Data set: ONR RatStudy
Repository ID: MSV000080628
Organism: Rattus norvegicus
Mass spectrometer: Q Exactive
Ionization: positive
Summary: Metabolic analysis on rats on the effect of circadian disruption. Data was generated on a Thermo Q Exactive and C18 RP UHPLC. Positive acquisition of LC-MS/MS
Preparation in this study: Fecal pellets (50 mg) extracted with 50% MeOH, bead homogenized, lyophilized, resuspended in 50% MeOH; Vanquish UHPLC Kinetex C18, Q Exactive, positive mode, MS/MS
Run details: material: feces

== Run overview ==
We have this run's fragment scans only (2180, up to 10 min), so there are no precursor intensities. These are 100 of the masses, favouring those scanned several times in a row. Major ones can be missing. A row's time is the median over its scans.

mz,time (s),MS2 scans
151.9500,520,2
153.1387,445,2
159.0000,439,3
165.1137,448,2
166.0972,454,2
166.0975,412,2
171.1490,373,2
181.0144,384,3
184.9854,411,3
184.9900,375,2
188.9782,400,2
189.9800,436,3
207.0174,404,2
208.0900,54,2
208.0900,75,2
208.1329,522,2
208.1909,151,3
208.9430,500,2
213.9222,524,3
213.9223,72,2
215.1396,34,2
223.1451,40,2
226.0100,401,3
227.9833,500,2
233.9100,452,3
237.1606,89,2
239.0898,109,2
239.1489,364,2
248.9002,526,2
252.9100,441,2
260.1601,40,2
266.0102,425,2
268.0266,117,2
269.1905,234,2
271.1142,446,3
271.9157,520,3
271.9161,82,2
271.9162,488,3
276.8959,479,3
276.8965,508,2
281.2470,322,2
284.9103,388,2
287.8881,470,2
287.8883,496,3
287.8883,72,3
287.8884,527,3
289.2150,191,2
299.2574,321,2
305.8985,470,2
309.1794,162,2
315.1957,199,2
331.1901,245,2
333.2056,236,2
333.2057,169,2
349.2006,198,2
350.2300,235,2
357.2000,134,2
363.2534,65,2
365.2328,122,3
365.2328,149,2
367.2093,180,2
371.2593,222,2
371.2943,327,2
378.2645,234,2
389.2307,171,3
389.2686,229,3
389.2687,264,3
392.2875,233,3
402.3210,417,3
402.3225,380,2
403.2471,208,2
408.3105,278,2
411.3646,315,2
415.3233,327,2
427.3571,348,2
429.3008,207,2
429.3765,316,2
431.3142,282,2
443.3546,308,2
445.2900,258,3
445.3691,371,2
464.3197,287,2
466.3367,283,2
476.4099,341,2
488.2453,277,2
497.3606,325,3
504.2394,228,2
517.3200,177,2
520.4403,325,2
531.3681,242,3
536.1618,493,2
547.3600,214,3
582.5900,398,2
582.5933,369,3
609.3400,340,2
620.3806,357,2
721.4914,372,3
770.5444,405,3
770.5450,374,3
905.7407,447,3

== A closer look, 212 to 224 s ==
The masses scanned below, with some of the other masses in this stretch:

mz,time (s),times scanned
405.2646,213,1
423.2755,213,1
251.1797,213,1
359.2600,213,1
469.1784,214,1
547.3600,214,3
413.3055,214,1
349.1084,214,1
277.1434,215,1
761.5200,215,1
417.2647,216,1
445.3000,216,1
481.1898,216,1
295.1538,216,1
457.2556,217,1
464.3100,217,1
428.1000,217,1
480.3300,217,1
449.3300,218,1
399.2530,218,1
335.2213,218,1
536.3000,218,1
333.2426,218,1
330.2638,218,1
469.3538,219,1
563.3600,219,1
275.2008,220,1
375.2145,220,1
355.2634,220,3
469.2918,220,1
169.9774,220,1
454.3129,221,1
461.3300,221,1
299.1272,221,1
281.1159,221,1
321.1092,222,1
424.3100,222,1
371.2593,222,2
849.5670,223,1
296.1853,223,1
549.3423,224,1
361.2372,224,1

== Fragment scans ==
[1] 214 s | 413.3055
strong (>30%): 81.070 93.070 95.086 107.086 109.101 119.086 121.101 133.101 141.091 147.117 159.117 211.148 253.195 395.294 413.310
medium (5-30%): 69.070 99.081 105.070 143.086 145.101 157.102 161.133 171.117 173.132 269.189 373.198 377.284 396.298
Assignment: Precursor loses H2O to 395.294, 2 H2O to 377.284. Fragments with one fitting formula: 173.132 C13H17+, 171.117 C13H15+, 161.133 C12H17+, 159.117 C12H15+, 157.102 C12H13+, 147.117 C11H15+, 145.101 C11H13+, 143.086 C11H11+, 133.101 C10H13+, 121.101 C9H13+, 119.086 C9H11+, 109.101 C8H13+, 107.086 C8H11+, 105.070 C8H9+, 95.086 C7H11+, 93.070 C7H9+, 81.070 C6H9+, 69.070 C5H9+. Formula: undetermined. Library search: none.

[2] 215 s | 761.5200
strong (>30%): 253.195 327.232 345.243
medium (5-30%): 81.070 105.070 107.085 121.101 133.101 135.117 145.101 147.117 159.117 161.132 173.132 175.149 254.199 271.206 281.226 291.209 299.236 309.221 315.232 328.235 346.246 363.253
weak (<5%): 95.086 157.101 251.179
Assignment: Ion formula probably C44H73O10+.
Fragment ions:
  m/z 363.253 C22H35O4+
  m/z 345.243 C22H33O3+
  m/z 327.232 C22H31O2+
  m/z 315.232 C21H31O2+
  m/z 309.221 C22H29O+
  m/z 299.236 C21H31O+
  m/z 291.209 C22H27+
  m/z 281.226 C21H29+
  m/z 271.206 C19H27O+
  m/z 253.195 C19H25+
  m/z 251.179 C19H23+
  m/z 175.149 C13H19+
  m/z 173.132 C13H17+
  m/z 161.132 C12H17+
  m/z 159.117 C12H15+
  m/z 157.101 C12H13+
  m/z 147.117 C11H15+
  m/z 145.101 C11H13+
  m/z 135.117 C10H15+
  m/z 133.101 C10H13+
  m/z 121.101 C9H13+
  m/z 107.085 C8H11+
  m/z 105.070 C8H9+
  m/z 95.086 C7H11+
  m/z 81.070 C6H9+

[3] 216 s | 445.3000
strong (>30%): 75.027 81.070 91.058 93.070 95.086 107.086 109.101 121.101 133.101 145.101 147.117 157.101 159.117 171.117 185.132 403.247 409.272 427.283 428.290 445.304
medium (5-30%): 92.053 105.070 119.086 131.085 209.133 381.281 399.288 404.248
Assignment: Fragments with one fitting formula: 171.117 C13H15+, 159.117 C12H15+, 157.101 C12H13+, 147.117 C11H15+, 145.101 C11H13+, 133.101 C10H13+, 131.085 C10H11+, 121.101 C9H13+, 119.086 C9H11+, 109.101 C8H13+, 107.086 C8H11+, 105.070 C8H9+, 95.086 C7H11+, 93.070 C7H9+, 81.070 C6H9+. Formula: undetermined. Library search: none.

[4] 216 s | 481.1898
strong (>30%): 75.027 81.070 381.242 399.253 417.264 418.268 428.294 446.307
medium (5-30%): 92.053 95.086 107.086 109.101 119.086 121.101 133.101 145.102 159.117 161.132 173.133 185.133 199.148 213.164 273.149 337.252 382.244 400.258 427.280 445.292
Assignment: Fragments with one fitting formula: 173.133 C13H17+, 161.132 C12H17+, 159.117 C12H15+, 145.102 C11H13+, 133.101 C10H13+, 121.101 C9H13+, 119.086 C9H11+, 109.101 C8H13+, 107.086 C8H11+, 95.086 C7H11+, 81.070 C6H9+. Formula: undetermined. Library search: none.

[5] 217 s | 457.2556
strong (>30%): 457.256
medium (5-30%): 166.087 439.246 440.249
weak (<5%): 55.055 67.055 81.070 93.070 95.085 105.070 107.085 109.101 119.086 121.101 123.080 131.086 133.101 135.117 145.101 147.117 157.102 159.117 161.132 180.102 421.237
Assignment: C25H38NaO6+; most likely C25H38O6 as [M+Na]+. No structure assigned. Class: Prenol lipids.
Fragment ions:
  m/z 457.256 precursor
  m/z 439.246 C25H36NaO5+ (H2O lost)
  m/z 161.132 C12H17+
  m/z 159.117 C12H15+
  m/z 157.102 C12H13+
  m/z 147.117 C11H15+
  m/z 145.101 C11H13+
  m/z 135.117 C10H15+
  m/z 133.101 C10H13+
  m/z 121.101 C9H13+
  m/z 119.086 C9H11+
  m/z 109.101 C8H13+
  m/z 107.085 C8H11+
  m/z 95.085 C7H11+
  m/z 93.070 C7H9+
  m/z 81.070 C6H9+

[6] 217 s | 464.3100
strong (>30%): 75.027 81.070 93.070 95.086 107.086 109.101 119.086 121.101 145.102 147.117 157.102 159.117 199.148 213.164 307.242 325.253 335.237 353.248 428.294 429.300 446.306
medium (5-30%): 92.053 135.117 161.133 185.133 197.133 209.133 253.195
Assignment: Ion formula probably C28H43NNaO3+. This ion alone may not settle the call.
Fragment ions:
  m/z 446.306 C28H41NNaO2+ (H2O lost)
  m/z 335.237 C24H31O+
  m/z 253.195 C19H25+
  m/z 213.164 C16H21+
  m/z 209.133 C16H17+
  m/z 199.148 C15H19+
  m/z 197.133 C15H17+
  m/z 185.133 C14H17+
  m/z 161.133 C12H17+
  m/z 159.117 C12H15+
  m/z 157.102 C12H13+
  m/z 147.117 C11H15+
  m/z 145.102 C11H13+
  m/z 135.117 C10H15+
  m/z 121.101 C9H13+
  m/z 119.086 C9H11+
  m/z 109.101 C8H13+
  m/z 107.086 C8H11+
  m/z 95.086 C7H11+
  m/z 93.070 C7H9+
  m/z 81.070 C6H9+

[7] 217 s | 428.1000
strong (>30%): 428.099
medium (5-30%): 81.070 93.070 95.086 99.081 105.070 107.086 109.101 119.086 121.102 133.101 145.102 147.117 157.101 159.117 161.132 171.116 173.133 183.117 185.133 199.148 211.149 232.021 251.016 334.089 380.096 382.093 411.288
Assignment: Precursor loses CH2O2 to 382.093, CH4S to 380.096. Fragments with one fitting formula: 173.133 C13H17+, 161.132 C12H17+, 159.117 C12H15+, 157.101 C12H13+, 147.117 C11H15+, 145.102 C11H13+, 133.101 C10H13+, 121.102 C9H13+, 119.086 C9H11+, 109.101 C8H13+, 107.086 C8H11+, 105.070 C8H9+, 95.086 C7H11+, 93.070 C7H9+, 81.070 C6H9+. Formula: undetermined. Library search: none.

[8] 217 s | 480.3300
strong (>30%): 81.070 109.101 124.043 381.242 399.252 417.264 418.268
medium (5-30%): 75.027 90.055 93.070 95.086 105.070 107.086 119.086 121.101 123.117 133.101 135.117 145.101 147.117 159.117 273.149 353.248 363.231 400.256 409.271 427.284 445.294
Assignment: Ion formula probably C27H46NO6+.
Fragment ions:
  m/z 445.294 C27H41O5+ (H2O + NH3 lost)
  m/z 427.284 C27H39O4+ (2 H2O + NH3 lost)
  m/z 417.264 C25H37O5+
  m/z 399.252 C25H35O4+
  m/z 381.242 C25H33O3+
  m/z 363.231 C25H31O2+
  m/z 353.248 C24H33O2+
  m/z 159.117 C12H15+
  m/z 147.117 C11H15+
  m/z 145.101 C11H13+
  m/z 135.117 C10H15+
  m/z 133.101 C10H13+
  m/z 123.117 C9H15+
  m/z 121.101 C9H13+
  m/z 119.086 C9H11+
  m/z 109.101 C8H13+
  m/z 107.086 C8H11+
  m/z 105.070 C8H9+
  m/z 95.086 C7H11+
  m/z 93.070 C7H9+
  m/z 81.070 C6H9+

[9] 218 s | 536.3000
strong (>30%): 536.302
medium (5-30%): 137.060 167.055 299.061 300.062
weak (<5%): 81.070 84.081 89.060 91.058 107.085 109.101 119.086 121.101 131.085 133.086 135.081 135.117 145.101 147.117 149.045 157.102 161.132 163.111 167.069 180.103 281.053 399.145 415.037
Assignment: Ion formula probably C27H47NNaO6S+. This ion alone may not settle the call.
Fragment ions:
  m/z 536.302 precursor
  m/z 180.103 C10H14NO2+
  m/z 167.069 C9H11O3+
  m/z 167.055 C5H11O6+
  m/z 163.111 C11H15O+
  m/z 161.132 C12H17+
  m/z 157.102 C12H13+
  m/z 149.045 C5H9O5+
  m/z 147.117 C11H15+
  m/z 145.101 C11H13+
  m/z 137.060 C8H9O2+
  m/z 135.117 C10H15+
  m/z 135.081 C9H11O+
  m/z 131.085 C10H11+
  m/z 121.101 C9H13+
  m/z 119.086 C9H11+
  m/z 109.101 C8H13+
  m/z 107.085 C8H11+
  m/z 91.058 C4H11S+
  m/z 84.081 C5H10N+
  m/z 81.070 C6H9+

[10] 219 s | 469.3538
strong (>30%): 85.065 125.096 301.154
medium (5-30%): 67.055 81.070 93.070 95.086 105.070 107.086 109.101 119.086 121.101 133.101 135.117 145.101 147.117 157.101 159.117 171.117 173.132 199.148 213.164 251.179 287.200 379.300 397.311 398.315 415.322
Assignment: C27H49O6+; most likely C27H48O6 as [M+H]+. No structure assigned. Class: Steroids and steroid derivatives. This scan alone may not settle the call.
Fragment ions:
  m/z 415.322 C27H43O3+ (3 H2O lost)
  m/z 397.311 C27H41O2+
  m/z 379.300 C27H39O+
  m/z 251.179 C19H23+
  m/z 213.164 C16H21+
  m/z 199.148 C15H19+
  m/z 173.132 C13H17+
  m/z 171.117 C13H15+
  m/z 159.117 C12H15+
  m/z 157.101 C12H13+
  m/z 147.117 C11H15+
  m/z 145.101 C11H13+
  m/z 135.117 C10H15+
  m/z 133.101 C10H13+
  m/z 125.096 C8H13O+
  m/z 121.101 C9H13+
  m/z 119.086 C9H11+
  m/z 109.101 C8H13+
  m/z 107.086 C8H11+
  m/z 105.070 C8H9+
  m/z 95.086 C7H11+
  m/z 93.070 C7H9+
  m/z 85.065 C5H9O+
  m/z 81.070 C6H9+
  m/z 67.055 C5H7+

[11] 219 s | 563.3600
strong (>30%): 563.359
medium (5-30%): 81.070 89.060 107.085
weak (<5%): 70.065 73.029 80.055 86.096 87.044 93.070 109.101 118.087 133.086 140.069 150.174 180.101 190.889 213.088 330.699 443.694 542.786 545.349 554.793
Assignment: Precursor loses H2O to 545.349. Fragments with one fitting formula: 118.087 C5H12NO2+, 109.101 C8H13+, 107.085 C8H11+, 93.070 C7H9+, 89.060 C4H9O2+, 87.044 C4H7O2+, 86.096 C5H12N+, 81.070 C6H9+, 73.029 C3H5O2+, 70.065 C4H8N+. Formula: undetermined. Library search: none.

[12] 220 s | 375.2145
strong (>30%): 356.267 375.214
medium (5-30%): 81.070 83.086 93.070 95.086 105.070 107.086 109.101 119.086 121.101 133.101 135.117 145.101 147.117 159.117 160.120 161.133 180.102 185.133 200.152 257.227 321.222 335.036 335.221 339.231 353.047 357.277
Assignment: C20H32NaO5+; most likely C20H32O5 as [M+Na]+. No structure assigned. This scan alone may not settle the call.
Possible structures for C20H32O5 [M+Na]+ (probability):
  PGI2, CCCCCC(O)C=CC1C(O)CC2OC(=CCCCC(=O)O)CC21: 0.18
  CC(C)C1C=C2C(O)CC3C(C)(C(=O)O)CCCC3(C)C2(O)C(O)C1: 0.06
  Aquilarabietic acid D, CC(C)C1(O)CCC2C(=CC(O)C3C(C)(C(=O)O)CCCC23C)C1O: 0.03
  something else: 0.73
Fragment ions:
  m/z 375.214 precursor
  m/z 257.227 C19H29+ (CH3NaO5 lost)
  m/z 185.133 C14H17+
  m/z 161.133 C12H17+
  m/z 159.117 C12H15+
  m/z 147.117 C11H15+
  m/z 145.101 C11H13+
  m/z 135.117 C10H15+
  m/z 133.101 C10H13+
  m/z 121.101 C9H13+
  m/z 119.086 C9H11+
  m/z 109.101 C8H13+
  m/z 107.086 C8H11+
  m/z 105.070 C8H9+
  m/z 95.086 C7H11+
  m/z 93.070 C7H9+
  m/z 83.086 C6H11+
  m/z 81.070 C6H9+

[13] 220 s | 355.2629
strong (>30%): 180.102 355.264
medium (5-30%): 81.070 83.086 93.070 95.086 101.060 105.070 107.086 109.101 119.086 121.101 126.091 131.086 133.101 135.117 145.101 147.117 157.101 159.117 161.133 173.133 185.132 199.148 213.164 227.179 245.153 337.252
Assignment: C24H35O2+; most likely C24H38O4 as [M+H-2H2O]+. No structure assigned. Class: Steroids and steroid derivatives.
Fragment ions:
  m/z 355.264 precursor
  m/z 337.252 C24H33O+ (H2O lost)
  m/z 245.153 C16H21O2+ (C8H14 lost)
  m/z 227.179 C17H23+ (C7H12O2 lost)
  m/z 213.164 C16H21+ (C8H14O2 lost)
  m/z 199.148 C15H19+ (C9H16O2 lost)
  m/z 185.132 C14H17+ (C10H18O2 lost)
  m/z 173.133 C13H17+ (C11H18O2 lost)
  m/z 161.133 C12H17+ (C12H18O2 lost)
  m/z 159.117 C12H15+ (C12H20O2 lost)
  m/z 157.101 C12H13+ (C12H22O2 lost)
  m/z 147.117 C11H15+
  m/z 145.101 C11H13+
  m/z 135.117 C10H15+
  m/z 133.101 C10H13+
  m/z 131.086 C10H11+
  m/z 121.101 C9H13+
  m/z 119.086 C9H11+
  m/z 109.101 C8H13+
  m/z 107.086 C8H11+
  m/z 105.070 C8H9+
  m/z 101.060 C5H9O2+
  m/z 95.086 C7H11+
  m/z 93.070 C7H9+
  m/z 83.086 C6H11+
  m/z 81.070 C6H9+

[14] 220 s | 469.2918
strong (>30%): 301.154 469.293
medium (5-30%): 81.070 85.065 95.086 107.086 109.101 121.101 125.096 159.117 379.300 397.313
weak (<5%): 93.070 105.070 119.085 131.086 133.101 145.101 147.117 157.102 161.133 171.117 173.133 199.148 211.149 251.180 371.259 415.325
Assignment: C27H42NaO5+; most likely C27H42O5 as [M+Na]+. No structure assigned. This scan alone may not settle the call.
Fragment ions:
  m/z 469.293 precursor
  m/z 371.259 C24H35O3+ (C3H7NaO2 lost)
  m/z 251.180 C19H23+
  m/z 211.149 C16H19+
  m/z 199.148 C15H19+
  m/z 173.133 C13H17+
  m/z 171.117 C13H15+
  m/z 161.133 C12H17+
  m/z 159.117 C12H15+
  m/z 157.102 C12H13+
  m/z 147.117 C11H15+
  m/z 145.101 C11H13+
  m/z 133.101 C10H13+
  m/z 131.086 C10H11+
  m/z 125.096 C8H13O+
  m/z 121.101 C9H13+
  m/z 119.085 C9H11+
  m/z 109.101 C8H13+
  m/z 107.086 C8H11+
  m/z 105.070 C8H9+
  m/z 95.086 C7H11+
  m/z 93.070 C7H9+
  m/z 85.065 C5H9O+
  m/z 81.070 C6H9+

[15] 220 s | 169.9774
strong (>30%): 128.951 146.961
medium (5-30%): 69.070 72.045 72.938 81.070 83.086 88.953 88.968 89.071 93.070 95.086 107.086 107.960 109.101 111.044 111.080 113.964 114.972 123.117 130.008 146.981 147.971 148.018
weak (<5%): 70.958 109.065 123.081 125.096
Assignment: Reads as metal adduct ion.

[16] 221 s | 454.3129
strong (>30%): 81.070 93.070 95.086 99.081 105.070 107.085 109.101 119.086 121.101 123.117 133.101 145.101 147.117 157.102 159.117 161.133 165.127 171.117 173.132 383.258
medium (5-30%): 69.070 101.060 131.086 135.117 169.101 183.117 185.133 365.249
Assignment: Ion formula probably C25H44NO6+. This scan alone may not settle the call.
Fragment ions:
  m/z 383.258 C25H35O3+
  m/z 365.249 C25H33O2+
  m/z 185.133 C14H17+
  m/z 183.117 C14H15+
  m/z 173.132 C13H17+
  m/z 171.117 C13H15+
  m/z 169.101 C13H13+
  m/z 165.127 C11H17O+
  m/z 161.133 C12H17+
  m/z 159.117 C12H15+
  m/z 157.102 C12H13+
  m/z 147.117 C11H15+
  m/z 145.101 C11H13+
  m/z 135.117 C10H15+
  m/z 133.101 C10H13+
  m/z 131.086 C10H11+
  m/z 123.117 C9H15+
  m/z 121.101 C9H13+
  m/z 119.086 C9H11+
  m/z 109.101 C8H13+
  m/z 107.085 C8H11+
  m/z 105.070 C8H9+
  m/z 101.060 C5H9O2+
  m/z 99.081 C6H11O+
  m/z 95.086 C7H11+
  m/z 93.070 C7H9+
  m/z 81.070 C6H9+
  m/z 69.070 C5H9+

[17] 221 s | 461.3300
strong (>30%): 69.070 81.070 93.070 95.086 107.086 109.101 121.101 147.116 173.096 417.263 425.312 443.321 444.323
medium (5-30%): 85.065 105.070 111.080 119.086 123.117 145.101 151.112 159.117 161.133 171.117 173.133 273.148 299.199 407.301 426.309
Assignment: Ion formula C28H45O5+; adduct and structure open.
Fragment ions:
  m/z 417.263 C25H37O5+ (C3H8 lost)
  m/z 299.199 C20H27O2+ (C8H18O3 lost)
  m/z 273.148 C17H21O3+ (C11H24O2 lost)
  m/z 173.133 C13H17+
  m/z 173.096 C12H13O+
  m/z 171.117 C13H15+
  m/z 161.133 C12H17+
  m/z 159.117 C12H15+
  m/z 151.112 C10H15O+
  m/z 147.116 C11H15+
  m/z 145.101 C11H13+
  m/z 123.117 C9H15+
  m/z 121.101 C9H13+
  m/z 119.086 C9H11+
  m/z 111.080 C7H11O+
  m/z 109.101 C8H13+
  m/z 107.086 C8H11+
  m/z 105.070 C8H9+
  m/z 95.086 C7H11+
  m/z 93.070 C7H9+
  m/z 85.065 C5H9O+
  m/z 81.070 C6H9+
  m/z 69.070 C5H9+

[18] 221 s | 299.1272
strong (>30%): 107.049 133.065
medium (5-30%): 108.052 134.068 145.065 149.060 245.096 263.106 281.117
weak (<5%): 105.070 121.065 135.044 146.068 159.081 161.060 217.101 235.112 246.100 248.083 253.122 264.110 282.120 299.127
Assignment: [M+H]+ of Enterolactone (C18H18O4); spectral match. c1ccc(CC2C(=O)OCC2Cc2cccc(O)c2)cc1O. Class: Lignans, neolignans and related compounds / Furanoid lignans.
Fragment ions:
  m/z 299.127 precursor
  m/z 281.117 C18H17O3+ (H2O lost)
  m/z 263.106 C18H15O2+ (2 H2O lost)
  m/z 253.122 C17H17O2+ (CH2O2 lost)
  m/z 245.096 C18H13O+ (3 H2O lost)
  m/z 235.112 C17H15O+ (CH2O2 + H2O lost)
  m/z 217.101 C17H13+
  m/z 161.060 C10H9O2+ (C8H10O2 lost)
  m/z 159.081 C11H11O+ (C7H8O3 lost)
  m/z 149.060 C9H9O2+ (C9H10O2 lost)
  m/z 145.065 C10H9O+ (C8H10O3 lost)
  m/z 135.044 C8H7O2+ (C10H12O2 lost)
  m/z 133.065 C9H9O+ (C9H10O3 lost)
  m/z 121.065 C8H9O+ (C10H10O3 lost)
  m/z 107.049 C7H7O+ from *Cc1cccc(O)c1
  m/z 105.070 C8H9+ (C10H10O4 lost)

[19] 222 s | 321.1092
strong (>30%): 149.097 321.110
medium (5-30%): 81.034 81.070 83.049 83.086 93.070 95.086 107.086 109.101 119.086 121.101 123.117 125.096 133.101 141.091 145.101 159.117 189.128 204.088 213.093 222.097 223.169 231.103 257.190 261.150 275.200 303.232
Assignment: Comes out with scan 18, and the two masses fit one molecule, C18H18O4, as [M+H]+ there and [M+Na]+ here. Likely Enterolactone, O=C1OCC(Cc2cccc(O)c2)C1Cc1cccc(O)c1 (C18H18O4, [M+Na]+). Class: Furanoid lignans. This ion alone may not settle the call.
Fragment ions:
  m/z 321.110 precursor
  m/z 231.103 C14H15O3+ (C4H3NaO lost)
  m/z 159.117 C12H15+ (C6H3NaO4 lost)
  m/z 149.097 C10H13O+ (C8H5NaO3 lost)
  m/z 145.101 C11H13+ (C7H5NaO4 lost)
  m/z 141.091 C8H13O2+ (C10H5NaO2 lost)
  m/z 133.101 C10H13+ (C8H5NaO4 lost)
  m/z 125.096 C8H13O+ (C10H5NaO3 lost)
  m/z 121.101 C9H13+
  m/z 119.086 C9H11+
  m/z 109.101 C8H13+
  m/z 107.086 C8H11+
  m/z 95.086 C7H11+
  m/z 93.070 C7H9+
  m/z 83.086 C6H11+
  m/z 83.049 C5H7O+
  m/z 81.070 C6H9+
  m/z 81.034 C5H5O+

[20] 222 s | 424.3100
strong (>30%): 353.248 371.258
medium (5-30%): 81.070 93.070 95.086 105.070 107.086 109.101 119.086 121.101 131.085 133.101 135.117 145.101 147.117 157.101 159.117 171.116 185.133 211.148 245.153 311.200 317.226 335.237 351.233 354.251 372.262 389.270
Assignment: Fragments with one fitting formula: 159.117 C12H15+, 157.101 C12H13+, 147.117 C11H15+, 145.101 C11H13+, 135.117 C10H15+, 133.101 C10H13+, 131.085 C10H11+, 121.101 C9H13+, 119.086 C9H11+, 109.101 C8H13+, 107.086 C8H11+, 105.070 C8H9+, 95.086 C7H11+, 93.070 C7H9+, 81.070 C6H9+. Formula: undetermined. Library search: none.

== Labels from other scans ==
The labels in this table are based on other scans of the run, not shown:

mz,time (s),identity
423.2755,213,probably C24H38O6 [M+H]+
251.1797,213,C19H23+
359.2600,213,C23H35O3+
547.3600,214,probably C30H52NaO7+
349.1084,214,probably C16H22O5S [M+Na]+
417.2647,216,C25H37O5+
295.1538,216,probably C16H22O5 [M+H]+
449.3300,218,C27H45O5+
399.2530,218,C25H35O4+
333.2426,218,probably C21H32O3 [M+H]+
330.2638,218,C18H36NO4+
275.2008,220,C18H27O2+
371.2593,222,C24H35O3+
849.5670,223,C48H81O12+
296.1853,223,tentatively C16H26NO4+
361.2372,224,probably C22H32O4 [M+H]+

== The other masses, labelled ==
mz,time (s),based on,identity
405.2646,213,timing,probably [M+H-H2O]+ of the molecule that gives 423.2755 (C24H38O6)
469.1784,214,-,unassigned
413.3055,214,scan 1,unassigned
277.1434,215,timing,probably [M+H-H2O]+ of the molecule that gives 295.1538 (C16H22O5)
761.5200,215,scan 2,tentatively C44H73O10+
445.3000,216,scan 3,unassigned
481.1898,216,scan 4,unassigned
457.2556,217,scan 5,probably C25H38O6 [M+Na]+
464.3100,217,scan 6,tentatively C28H43NNaO3+
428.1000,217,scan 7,unassigned
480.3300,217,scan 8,tentatively C27H46NO6+
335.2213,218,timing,probably [M+H-H2O]+ of the molecule that gives 375.2145 (C20H32O5)
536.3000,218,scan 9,tentatively C27H47NNaO6S+
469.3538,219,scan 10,probably C27H48O6 [M+H]+
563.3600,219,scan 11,unassigned
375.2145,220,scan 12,probably C20H32O5 [M+Na]+
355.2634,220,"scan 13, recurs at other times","probably C24H38O4 [M+H-2H2O]+ (perhaps background, or a peak's tail)"
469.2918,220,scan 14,probably C27H42O5 [M+Na]+
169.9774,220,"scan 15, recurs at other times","probably a metal adduct ion (perhaps background, or a peak's tail)"
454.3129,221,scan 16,tentatively C25H44NO6+
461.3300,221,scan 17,C28H45O5+
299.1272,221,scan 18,"putatively Enterolactone, C18H18O4 [M+H]+"
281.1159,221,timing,probably [M+H-H2O]+ of the molecule that gives 299.1272 (putatively Enterolactone)
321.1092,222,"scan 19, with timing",probably [M+Na]+ of the molecule that gives 299.1272 (putatively Enterolactone)
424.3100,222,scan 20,unassigned
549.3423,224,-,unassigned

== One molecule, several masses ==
- At 213 s, 2 masses probably come from one molecule, C24H38O6: 423.2755 [M+H]+ and 405.2646 [M+H-H2O]+.
- At 216 s, 2 masses probably come from one molecule, C16H22O5: 295.1538 [M+H]+ and 277.1434 [M+H-H2O]+.
- At 220 s, 2 masses probably come from one molecule, C20H32O5: 375.2145 [M+Na]+ and 335.2213 [M+H-H2O]+.
- At 221 s, 3 masses probably come from one molecule, putatively Enterolactone (C18H18O4): 299.1272 [M+H]+, 321.1092 [M+Na]+ and 281.1159 [M+H-H2O]+.